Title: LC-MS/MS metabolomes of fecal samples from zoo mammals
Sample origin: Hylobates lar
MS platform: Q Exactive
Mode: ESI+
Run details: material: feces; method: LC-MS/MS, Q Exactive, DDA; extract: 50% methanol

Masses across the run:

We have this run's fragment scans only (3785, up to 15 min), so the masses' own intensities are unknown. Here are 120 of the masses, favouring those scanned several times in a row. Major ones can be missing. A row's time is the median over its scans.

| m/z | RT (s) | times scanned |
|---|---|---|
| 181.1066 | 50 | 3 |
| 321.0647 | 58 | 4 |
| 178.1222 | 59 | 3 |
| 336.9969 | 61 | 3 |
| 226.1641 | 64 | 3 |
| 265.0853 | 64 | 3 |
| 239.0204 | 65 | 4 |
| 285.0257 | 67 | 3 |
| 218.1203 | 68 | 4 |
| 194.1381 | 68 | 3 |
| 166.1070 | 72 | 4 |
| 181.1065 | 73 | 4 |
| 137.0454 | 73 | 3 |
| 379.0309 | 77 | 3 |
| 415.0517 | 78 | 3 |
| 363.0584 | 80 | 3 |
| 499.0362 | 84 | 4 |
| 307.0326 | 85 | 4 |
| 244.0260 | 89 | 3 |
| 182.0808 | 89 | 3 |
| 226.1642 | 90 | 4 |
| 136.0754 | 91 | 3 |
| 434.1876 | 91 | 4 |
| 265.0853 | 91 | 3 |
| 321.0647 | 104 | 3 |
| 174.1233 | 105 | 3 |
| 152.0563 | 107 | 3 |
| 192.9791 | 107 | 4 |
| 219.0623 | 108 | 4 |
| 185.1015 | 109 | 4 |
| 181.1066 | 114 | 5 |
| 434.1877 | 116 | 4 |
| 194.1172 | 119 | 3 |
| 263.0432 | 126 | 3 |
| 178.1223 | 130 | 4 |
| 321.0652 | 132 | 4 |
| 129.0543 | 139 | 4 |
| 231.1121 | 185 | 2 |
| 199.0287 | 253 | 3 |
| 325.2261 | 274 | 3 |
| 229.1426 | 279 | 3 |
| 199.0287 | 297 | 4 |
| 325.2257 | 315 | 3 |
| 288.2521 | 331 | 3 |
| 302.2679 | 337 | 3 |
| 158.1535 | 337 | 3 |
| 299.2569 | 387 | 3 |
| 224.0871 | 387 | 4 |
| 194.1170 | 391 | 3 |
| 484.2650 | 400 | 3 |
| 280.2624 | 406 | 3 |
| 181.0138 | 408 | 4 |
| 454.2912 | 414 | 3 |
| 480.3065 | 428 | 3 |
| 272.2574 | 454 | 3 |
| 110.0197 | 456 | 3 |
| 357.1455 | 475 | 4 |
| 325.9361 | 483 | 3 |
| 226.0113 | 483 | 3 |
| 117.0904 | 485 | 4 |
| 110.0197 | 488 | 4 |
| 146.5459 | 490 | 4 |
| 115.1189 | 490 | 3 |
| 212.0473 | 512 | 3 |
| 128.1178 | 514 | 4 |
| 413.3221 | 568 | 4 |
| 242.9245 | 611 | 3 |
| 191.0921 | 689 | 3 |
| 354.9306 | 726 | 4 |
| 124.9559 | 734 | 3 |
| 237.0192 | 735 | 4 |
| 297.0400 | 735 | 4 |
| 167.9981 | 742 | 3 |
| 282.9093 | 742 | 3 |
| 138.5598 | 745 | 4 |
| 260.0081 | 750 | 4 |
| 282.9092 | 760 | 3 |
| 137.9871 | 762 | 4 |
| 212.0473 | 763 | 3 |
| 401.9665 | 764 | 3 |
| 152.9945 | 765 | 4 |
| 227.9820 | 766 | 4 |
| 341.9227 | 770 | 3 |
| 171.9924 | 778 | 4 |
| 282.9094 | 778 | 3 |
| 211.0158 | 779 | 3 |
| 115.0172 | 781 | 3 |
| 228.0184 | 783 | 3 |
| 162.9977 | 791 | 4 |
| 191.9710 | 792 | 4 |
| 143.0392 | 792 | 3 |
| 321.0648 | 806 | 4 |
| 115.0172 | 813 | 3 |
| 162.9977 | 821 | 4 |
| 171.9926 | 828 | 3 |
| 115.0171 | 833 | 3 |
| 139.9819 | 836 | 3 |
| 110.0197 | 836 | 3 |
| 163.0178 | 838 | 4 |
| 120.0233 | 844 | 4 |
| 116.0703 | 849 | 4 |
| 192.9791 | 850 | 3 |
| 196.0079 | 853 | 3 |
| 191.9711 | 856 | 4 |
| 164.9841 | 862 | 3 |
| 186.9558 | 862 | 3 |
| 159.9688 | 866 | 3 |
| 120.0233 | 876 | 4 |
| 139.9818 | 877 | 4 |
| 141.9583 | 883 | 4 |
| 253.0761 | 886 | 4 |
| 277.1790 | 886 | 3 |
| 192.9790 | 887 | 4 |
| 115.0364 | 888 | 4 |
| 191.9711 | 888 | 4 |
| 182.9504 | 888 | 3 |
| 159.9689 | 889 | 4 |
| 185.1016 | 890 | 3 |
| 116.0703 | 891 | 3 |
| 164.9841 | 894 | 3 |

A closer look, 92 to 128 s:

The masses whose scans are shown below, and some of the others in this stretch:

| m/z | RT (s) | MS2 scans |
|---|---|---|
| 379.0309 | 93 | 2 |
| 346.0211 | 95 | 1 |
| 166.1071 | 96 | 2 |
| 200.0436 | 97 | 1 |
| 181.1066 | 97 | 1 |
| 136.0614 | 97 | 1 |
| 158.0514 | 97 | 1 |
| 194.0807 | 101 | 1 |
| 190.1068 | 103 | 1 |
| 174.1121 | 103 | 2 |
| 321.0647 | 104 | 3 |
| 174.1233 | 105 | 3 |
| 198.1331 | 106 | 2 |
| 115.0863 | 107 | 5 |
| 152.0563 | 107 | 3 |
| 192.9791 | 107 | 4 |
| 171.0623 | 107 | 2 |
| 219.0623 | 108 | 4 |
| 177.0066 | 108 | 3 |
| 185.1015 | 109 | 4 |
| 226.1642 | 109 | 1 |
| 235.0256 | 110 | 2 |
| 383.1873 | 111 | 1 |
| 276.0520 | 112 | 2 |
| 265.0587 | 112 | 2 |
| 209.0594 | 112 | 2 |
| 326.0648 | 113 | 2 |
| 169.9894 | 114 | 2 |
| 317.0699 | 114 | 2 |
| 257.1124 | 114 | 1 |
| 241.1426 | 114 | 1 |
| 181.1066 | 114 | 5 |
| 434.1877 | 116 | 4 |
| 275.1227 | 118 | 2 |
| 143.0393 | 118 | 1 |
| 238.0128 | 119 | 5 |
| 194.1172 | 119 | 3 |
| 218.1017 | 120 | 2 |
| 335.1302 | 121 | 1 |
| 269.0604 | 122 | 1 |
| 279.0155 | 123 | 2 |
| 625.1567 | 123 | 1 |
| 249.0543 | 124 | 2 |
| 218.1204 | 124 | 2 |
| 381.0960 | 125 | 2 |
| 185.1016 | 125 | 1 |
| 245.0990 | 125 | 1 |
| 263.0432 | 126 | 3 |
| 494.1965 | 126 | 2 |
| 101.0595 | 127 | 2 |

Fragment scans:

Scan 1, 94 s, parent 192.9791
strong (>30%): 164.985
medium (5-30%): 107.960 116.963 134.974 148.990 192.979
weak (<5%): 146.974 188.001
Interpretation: Likely inorganic or metal-containing ion. Confidence 0.80.

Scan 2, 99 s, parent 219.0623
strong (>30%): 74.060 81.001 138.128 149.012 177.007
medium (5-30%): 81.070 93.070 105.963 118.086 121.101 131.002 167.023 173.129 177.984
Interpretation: Small ions: 93.070 C7H9+, 81.070 C6H9+, 74.060 C3H8NO+.

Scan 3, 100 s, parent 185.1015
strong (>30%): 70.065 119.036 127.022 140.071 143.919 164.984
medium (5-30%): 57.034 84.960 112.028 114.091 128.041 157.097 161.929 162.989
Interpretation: Small ions: 140.071 C7H10NO2+, 114.091 C6H12NO+, 70.065 C4H8N+, 57.034 C3H5O+. Often a marker: 70.065 (proline immonium); isomers are possible.

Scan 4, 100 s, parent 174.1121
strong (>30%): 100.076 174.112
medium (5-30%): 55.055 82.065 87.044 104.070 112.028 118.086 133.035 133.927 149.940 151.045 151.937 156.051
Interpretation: Likely formula C8H15NO3 ([M+H]+, ion C8H16NO3+). Confidence 0.83.

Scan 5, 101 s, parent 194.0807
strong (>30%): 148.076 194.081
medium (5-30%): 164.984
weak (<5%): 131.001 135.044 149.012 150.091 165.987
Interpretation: The ion is C10H12NO3+. This ion alone may not settle the call. Confidence 0.92.

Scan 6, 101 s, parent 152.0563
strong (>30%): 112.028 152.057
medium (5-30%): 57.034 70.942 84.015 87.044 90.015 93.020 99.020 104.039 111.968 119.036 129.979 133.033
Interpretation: Best ion formula, uncertain: C5H6N5O+. This spectrum alone may not be enough to confirm it.

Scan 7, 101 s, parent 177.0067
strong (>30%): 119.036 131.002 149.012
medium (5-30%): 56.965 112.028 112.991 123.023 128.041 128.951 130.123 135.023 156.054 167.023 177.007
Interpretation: Likely metal adduct ion. This scan alone may not settle the call. Confidence 0.82.

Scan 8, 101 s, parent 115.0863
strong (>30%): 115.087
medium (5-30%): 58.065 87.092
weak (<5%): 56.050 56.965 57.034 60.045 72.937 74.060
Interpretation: Losses from the precursor: CO to 87.092. [M+H]+ of C5H10N2O; best candidate, uncertain: 1,3-Dimethyl-2-imidazolidinone, CN1CCN(C)C1=O. Confidence 0.68.
Ranked candidates for C5H10N2O [M+H]+:
- 1,3-Dimethyl-2-imidazolidinone, CN1CCN(C)C1=O, p=68%
- 1-methylpiperazin-2-one, CN1CCNCC1=O, p=7%
- something else, p=25%

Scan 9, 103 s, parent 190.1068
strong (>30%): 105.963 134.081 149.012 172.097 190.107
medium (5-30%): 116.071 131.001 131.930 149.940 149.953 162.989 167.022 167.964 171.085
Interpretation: Losses from the precursor: H2O to 172.097. The ion is C8H16NO4+.

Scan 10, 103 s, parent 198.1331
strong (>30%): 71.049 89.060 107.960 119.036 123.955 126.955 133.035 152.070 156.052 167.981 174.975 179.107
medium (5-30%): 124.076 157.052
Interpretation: The ion is C7H20NO5+. This scan alone may not settle the call. Some main peaks are unassigned, so the spectrum may be mixed.

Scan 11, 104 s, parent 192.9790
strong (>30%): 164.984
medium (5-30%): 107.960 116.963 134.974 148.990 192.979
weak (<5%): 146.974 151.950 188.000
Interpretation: Likely inorganic or metal-containing ion. Confidence 0.80.

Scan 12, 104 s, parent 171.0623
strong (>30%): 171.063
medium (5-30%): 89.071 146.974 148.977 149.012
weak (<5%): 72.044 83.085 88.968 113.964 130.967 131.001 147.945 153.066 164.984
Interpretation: The ion is C6H12NaO4+. This ion alone may not settle the call.

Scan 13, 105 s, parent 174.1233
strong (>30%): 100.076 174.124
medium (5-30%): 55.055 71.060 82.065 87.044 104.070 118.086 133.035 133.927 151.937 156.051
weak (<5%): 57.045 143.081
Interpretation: Likely formula C7H15N3O2 ([M+H]+, ion C7H16N3O2+). Confidence 0.83.
Ranked candidates for C7H15N3O2 [M+H]+:
- CN=C(NC)NCCCC(=O)O (in silico), p=6%
- 4-[methyl-(N'-methylcarbamimidoyl)amino]butanoic acid, CN=C(N)N(C)CCCC(=O)O, p=5%
- something else, p=89%

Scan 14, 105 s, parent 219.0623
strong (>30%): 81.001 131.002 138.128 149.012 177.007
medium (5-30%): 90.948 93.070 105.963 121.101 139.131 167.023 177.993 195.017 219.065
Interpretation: Small ions: 93.070 C7H9+.

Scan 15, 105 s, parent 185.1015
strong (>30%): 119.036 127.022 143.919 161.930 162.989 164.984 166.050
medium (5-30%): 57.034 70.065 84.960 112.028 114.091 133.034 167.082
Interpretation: Small ions: 114.091 C6H12NO+, 70.065 C4H8N+, 57.034 C3H5O+. Often a marker: 70.065 (proline immonium); isomers are possible.

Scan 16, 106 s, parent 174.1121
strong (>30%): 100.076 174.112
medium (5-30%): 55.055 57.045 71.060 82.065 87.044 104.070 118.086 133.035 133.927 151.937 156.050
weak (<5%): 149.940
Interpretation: Likely formula C8H15NO3 ([M+H]+, ion C8H16NO3+). Confidence 0.83.

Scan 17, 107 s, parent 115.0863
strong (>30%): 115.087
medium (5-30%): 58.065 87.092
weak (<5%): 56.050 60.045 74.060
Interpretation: Losses from the precursor: CO to 87.092. [M+H]+ of C5H10N2O; best candidate, uncertain: 1,3-Dimethyl-2-imidazolidinone, CN1CCN(C)C1=O. Confidence 0.68.
Ranked candidates for C5H10N2O [M+H]+:
- 1,3-Dimethyl-2-imidazolidinone, CN1CCN(C)C1=O, p=68%
- 1-methylpiperazin-2-one, CN1CCNCC1=O, p=7%
- something else, p=25%

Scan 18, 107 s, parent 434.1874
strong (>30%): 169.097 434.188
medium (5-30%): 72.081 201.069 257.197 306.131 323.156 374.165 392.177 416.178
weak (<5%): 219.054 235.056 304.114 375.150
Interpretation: Losses from the precursor: H2O to 416.178. Likely formula C17H31N5O4S2 ([M+H]+, ion C17H32N5O4S2+). This scan alone may not settle the call. Confidence 0.78.

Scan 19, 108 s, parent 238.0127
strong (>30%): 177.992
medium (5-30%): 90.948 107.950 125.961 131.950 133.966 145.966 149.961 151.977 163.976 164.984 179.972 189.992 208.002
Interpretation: Likely inorganic or metal-containing ion. Confidence 0.80.

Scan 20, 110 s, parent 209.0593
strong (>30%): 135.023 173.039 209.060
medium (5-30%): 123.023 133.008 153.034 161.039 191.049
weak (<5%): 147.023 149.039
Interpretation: Formula only (level 4): ion C14H9O2+; adduct uncertain.

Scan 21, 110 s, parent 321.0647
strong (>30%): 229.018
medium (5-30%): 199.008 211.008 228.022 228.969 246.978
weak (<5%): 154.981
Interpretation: Probably not a sample metabolite as such: iron adduct ion, FeC15H18N2ONa+. This scan alone may not settle the call. Confidence 0.71.

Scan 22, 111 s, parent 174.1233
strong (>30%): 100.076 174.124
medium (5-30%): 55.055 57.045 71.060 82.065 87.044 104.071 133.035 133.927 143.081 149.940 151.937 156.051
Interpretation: Losses from the precursor: CH5N to 143.081. Likely formula C7H15N3O2 ([M+H]+, ion C7H16N3O2+). Confidence 0.83.
Ranked candidates for C7H15N3O2 [M+H]+:
- CN=C(NC)NCCCC(=O)O (in silico), p=6%
- 4-[methyl-(N'-methylcarbamimidoyl)amino]butanoic acid, CN=C(N)N(C)CCCC(=O)O, p=5%
- something else, p=89%

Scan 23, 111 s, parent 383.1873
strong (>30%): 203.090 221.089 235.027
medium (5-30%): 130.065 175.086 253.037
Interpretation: Best ion formula, uncertain: C15H28N4NaO6+. This ion alone may not settle the call. Confidence 0.54.

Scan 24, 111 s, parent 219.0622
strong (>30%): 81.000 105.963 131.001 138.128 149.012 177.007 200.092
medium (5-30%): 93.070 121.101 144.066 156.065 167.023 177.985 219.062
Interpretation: Best ion formula, uncertain: C10H12NaO4+. This ion alone may not settle the call. Some main peaks are unassigned, so the spectrum may be mixed.

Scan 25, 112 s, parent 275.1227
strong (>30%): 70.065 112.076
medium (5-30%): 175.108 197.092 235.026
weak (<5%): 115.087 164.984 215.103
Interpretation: Likely formula C11H18N2O6 ([M+H]+, ion C11H19N2O6+). Confidence 0.97.
Ranked candidates for C11H18N2O6 [M+H]+:
- CC(=O)NCCCC(NC(=O)CCC(=O)O)C(=O)O (in silico), p=19%
- CC(=O)NC(CCCNC(=O)CCC(=O)O)C(=O)O (in silico), p=5%
- something else, p=76%

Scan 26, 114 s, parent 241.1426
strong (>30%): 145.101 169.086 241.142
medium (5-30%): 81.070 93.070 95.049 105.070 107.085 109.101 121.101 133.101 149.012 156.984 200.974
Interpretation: Likely formula C13H20O4 ([M+H]+, ion C13H21O4+). Confidence 0.92.

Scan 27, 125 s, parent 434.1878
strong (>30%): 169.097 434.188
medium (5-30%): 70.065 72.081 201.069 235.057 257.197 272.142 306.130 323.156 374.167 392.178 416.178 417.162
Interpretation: Losses from the precursor: NH3 to 417.162, H2O to 416.178, C2H2O to 392.178, C2H4O2 to 374.167. Likely formula C17H31N5O4S2 ([M+H]+, ion C17H32N5O4S2+). This scan alone may not settle the call. Confidence 0.81.

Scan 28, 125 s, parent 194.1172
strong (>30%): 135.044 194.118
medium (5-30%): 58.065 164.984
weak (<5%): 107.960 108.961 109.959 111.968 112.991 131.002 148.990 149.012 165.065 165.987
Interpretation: Losses from the precursor: C3H9N to 135.044. Best ion formula, uncertain: C11H16NO2+. Confidence 0.64.

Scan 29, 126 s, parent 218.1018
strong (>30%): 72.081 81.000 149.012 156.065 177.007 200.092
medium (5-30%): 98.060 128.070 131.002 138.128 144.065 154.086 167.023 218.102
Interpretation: Losses from the precursor: H2O to 200.092, CH2O2 + H2O to 154.086. Likely formula C9H15NO5 ([M+H]+, ion C9H16NO5+). Confidence 0.86.

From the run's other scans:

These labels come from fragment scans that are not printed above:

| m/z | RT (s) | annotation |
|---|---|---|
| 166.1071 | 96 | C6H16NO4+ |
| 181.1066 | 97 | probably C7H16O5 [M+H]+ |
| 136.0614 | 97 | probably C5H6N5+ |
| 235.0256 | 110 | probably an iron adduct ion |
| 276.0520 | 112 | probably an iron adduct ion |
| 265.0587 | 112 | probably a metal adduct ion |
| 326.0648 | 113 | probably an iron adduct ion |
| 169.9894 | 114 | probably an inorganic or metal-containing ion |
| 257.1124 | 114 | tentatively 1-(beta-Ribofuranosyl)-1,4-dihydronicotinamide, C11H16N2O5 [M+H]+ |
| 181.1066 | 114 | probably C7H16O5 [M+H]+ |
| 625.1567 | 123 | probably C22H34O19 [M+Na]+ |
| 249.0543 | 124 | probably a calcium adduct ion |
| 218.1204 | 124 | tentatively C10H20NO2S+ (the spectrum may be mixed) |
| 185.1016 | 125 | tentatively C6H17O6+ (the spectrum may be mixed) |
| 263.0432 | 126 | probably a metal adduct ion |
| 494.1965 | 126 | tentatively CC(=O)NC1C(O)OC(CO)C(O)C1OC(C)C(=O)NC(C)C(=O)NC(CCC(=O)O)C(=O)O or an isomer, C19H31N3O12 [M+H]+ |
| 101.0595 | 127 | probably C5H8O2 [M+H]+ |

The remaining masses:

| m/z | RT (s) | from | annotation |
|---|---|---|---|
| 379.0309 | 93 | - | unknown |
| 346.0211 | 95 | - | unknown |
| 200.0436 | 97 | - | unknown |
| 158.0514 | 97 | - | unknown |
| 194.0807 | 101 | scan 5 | probably C10H12NO3+ |
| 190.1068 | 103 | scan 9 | probably C8H16NO4+ |
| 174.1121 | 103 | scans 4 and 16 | probably C8H15NO3 [M+H]+ |
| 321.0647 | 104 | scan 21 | probably an iron adduct ion |
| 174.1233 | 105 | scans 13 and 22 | probably C7H15N3O2 [M+H]+ |
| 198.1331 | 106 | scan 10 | probably C7H20NO5+ (the spectrum may be mixed) |
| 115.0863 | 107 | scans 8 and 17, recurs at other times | tentatively 1,3-Dimethyl-2-imidazolidinone, C5H10N2O [M+H]+ (perhaps background, or a peak's tail) |
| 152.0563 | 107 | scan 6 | tentatively C5H6N5O+ |
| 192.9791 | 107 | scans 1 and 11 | probably an inorganic or metal-containing ion |
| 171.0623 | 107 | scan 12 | probably C6H12NaO4+ |
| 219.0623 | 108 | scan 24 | tentatively C10H12NaO4+ (the spectrum may be mixed) |
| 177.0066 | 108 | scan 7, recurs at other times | probably a metal adduct ion (perhaps background, or a peak's tail) |
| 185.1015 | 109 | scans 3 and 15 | unknown |
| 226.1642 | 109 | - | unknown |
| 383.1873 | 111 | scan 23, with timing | tentatively C15H28N4NaO6+, though it may just be [2M+Na]+ of the molecule that gives 181.1066 (C7H16O5) |
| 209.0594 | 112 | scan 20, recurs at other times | C14H9O2+ (perhaps background, or a peak's tail) |
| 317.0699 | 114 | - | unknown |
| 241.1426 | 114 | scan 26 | probably C13H20O4 [M+H]+ |
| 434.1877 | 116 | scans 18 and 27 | probably C17H31N5O4S2 [M+H]+ |
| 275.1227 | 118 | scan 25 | probably C11H18N2O6 [M+H]+ |
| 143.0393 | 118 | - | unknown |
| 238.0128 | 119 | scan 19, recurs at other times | probably an inorganic or metal-containing ion (perhaps background, or a peak's tail) |
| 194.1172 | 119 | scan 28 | tentatively C11H16NO2+ |
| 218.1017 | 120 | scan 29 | probably C9H15NO5 [M+H]+ |
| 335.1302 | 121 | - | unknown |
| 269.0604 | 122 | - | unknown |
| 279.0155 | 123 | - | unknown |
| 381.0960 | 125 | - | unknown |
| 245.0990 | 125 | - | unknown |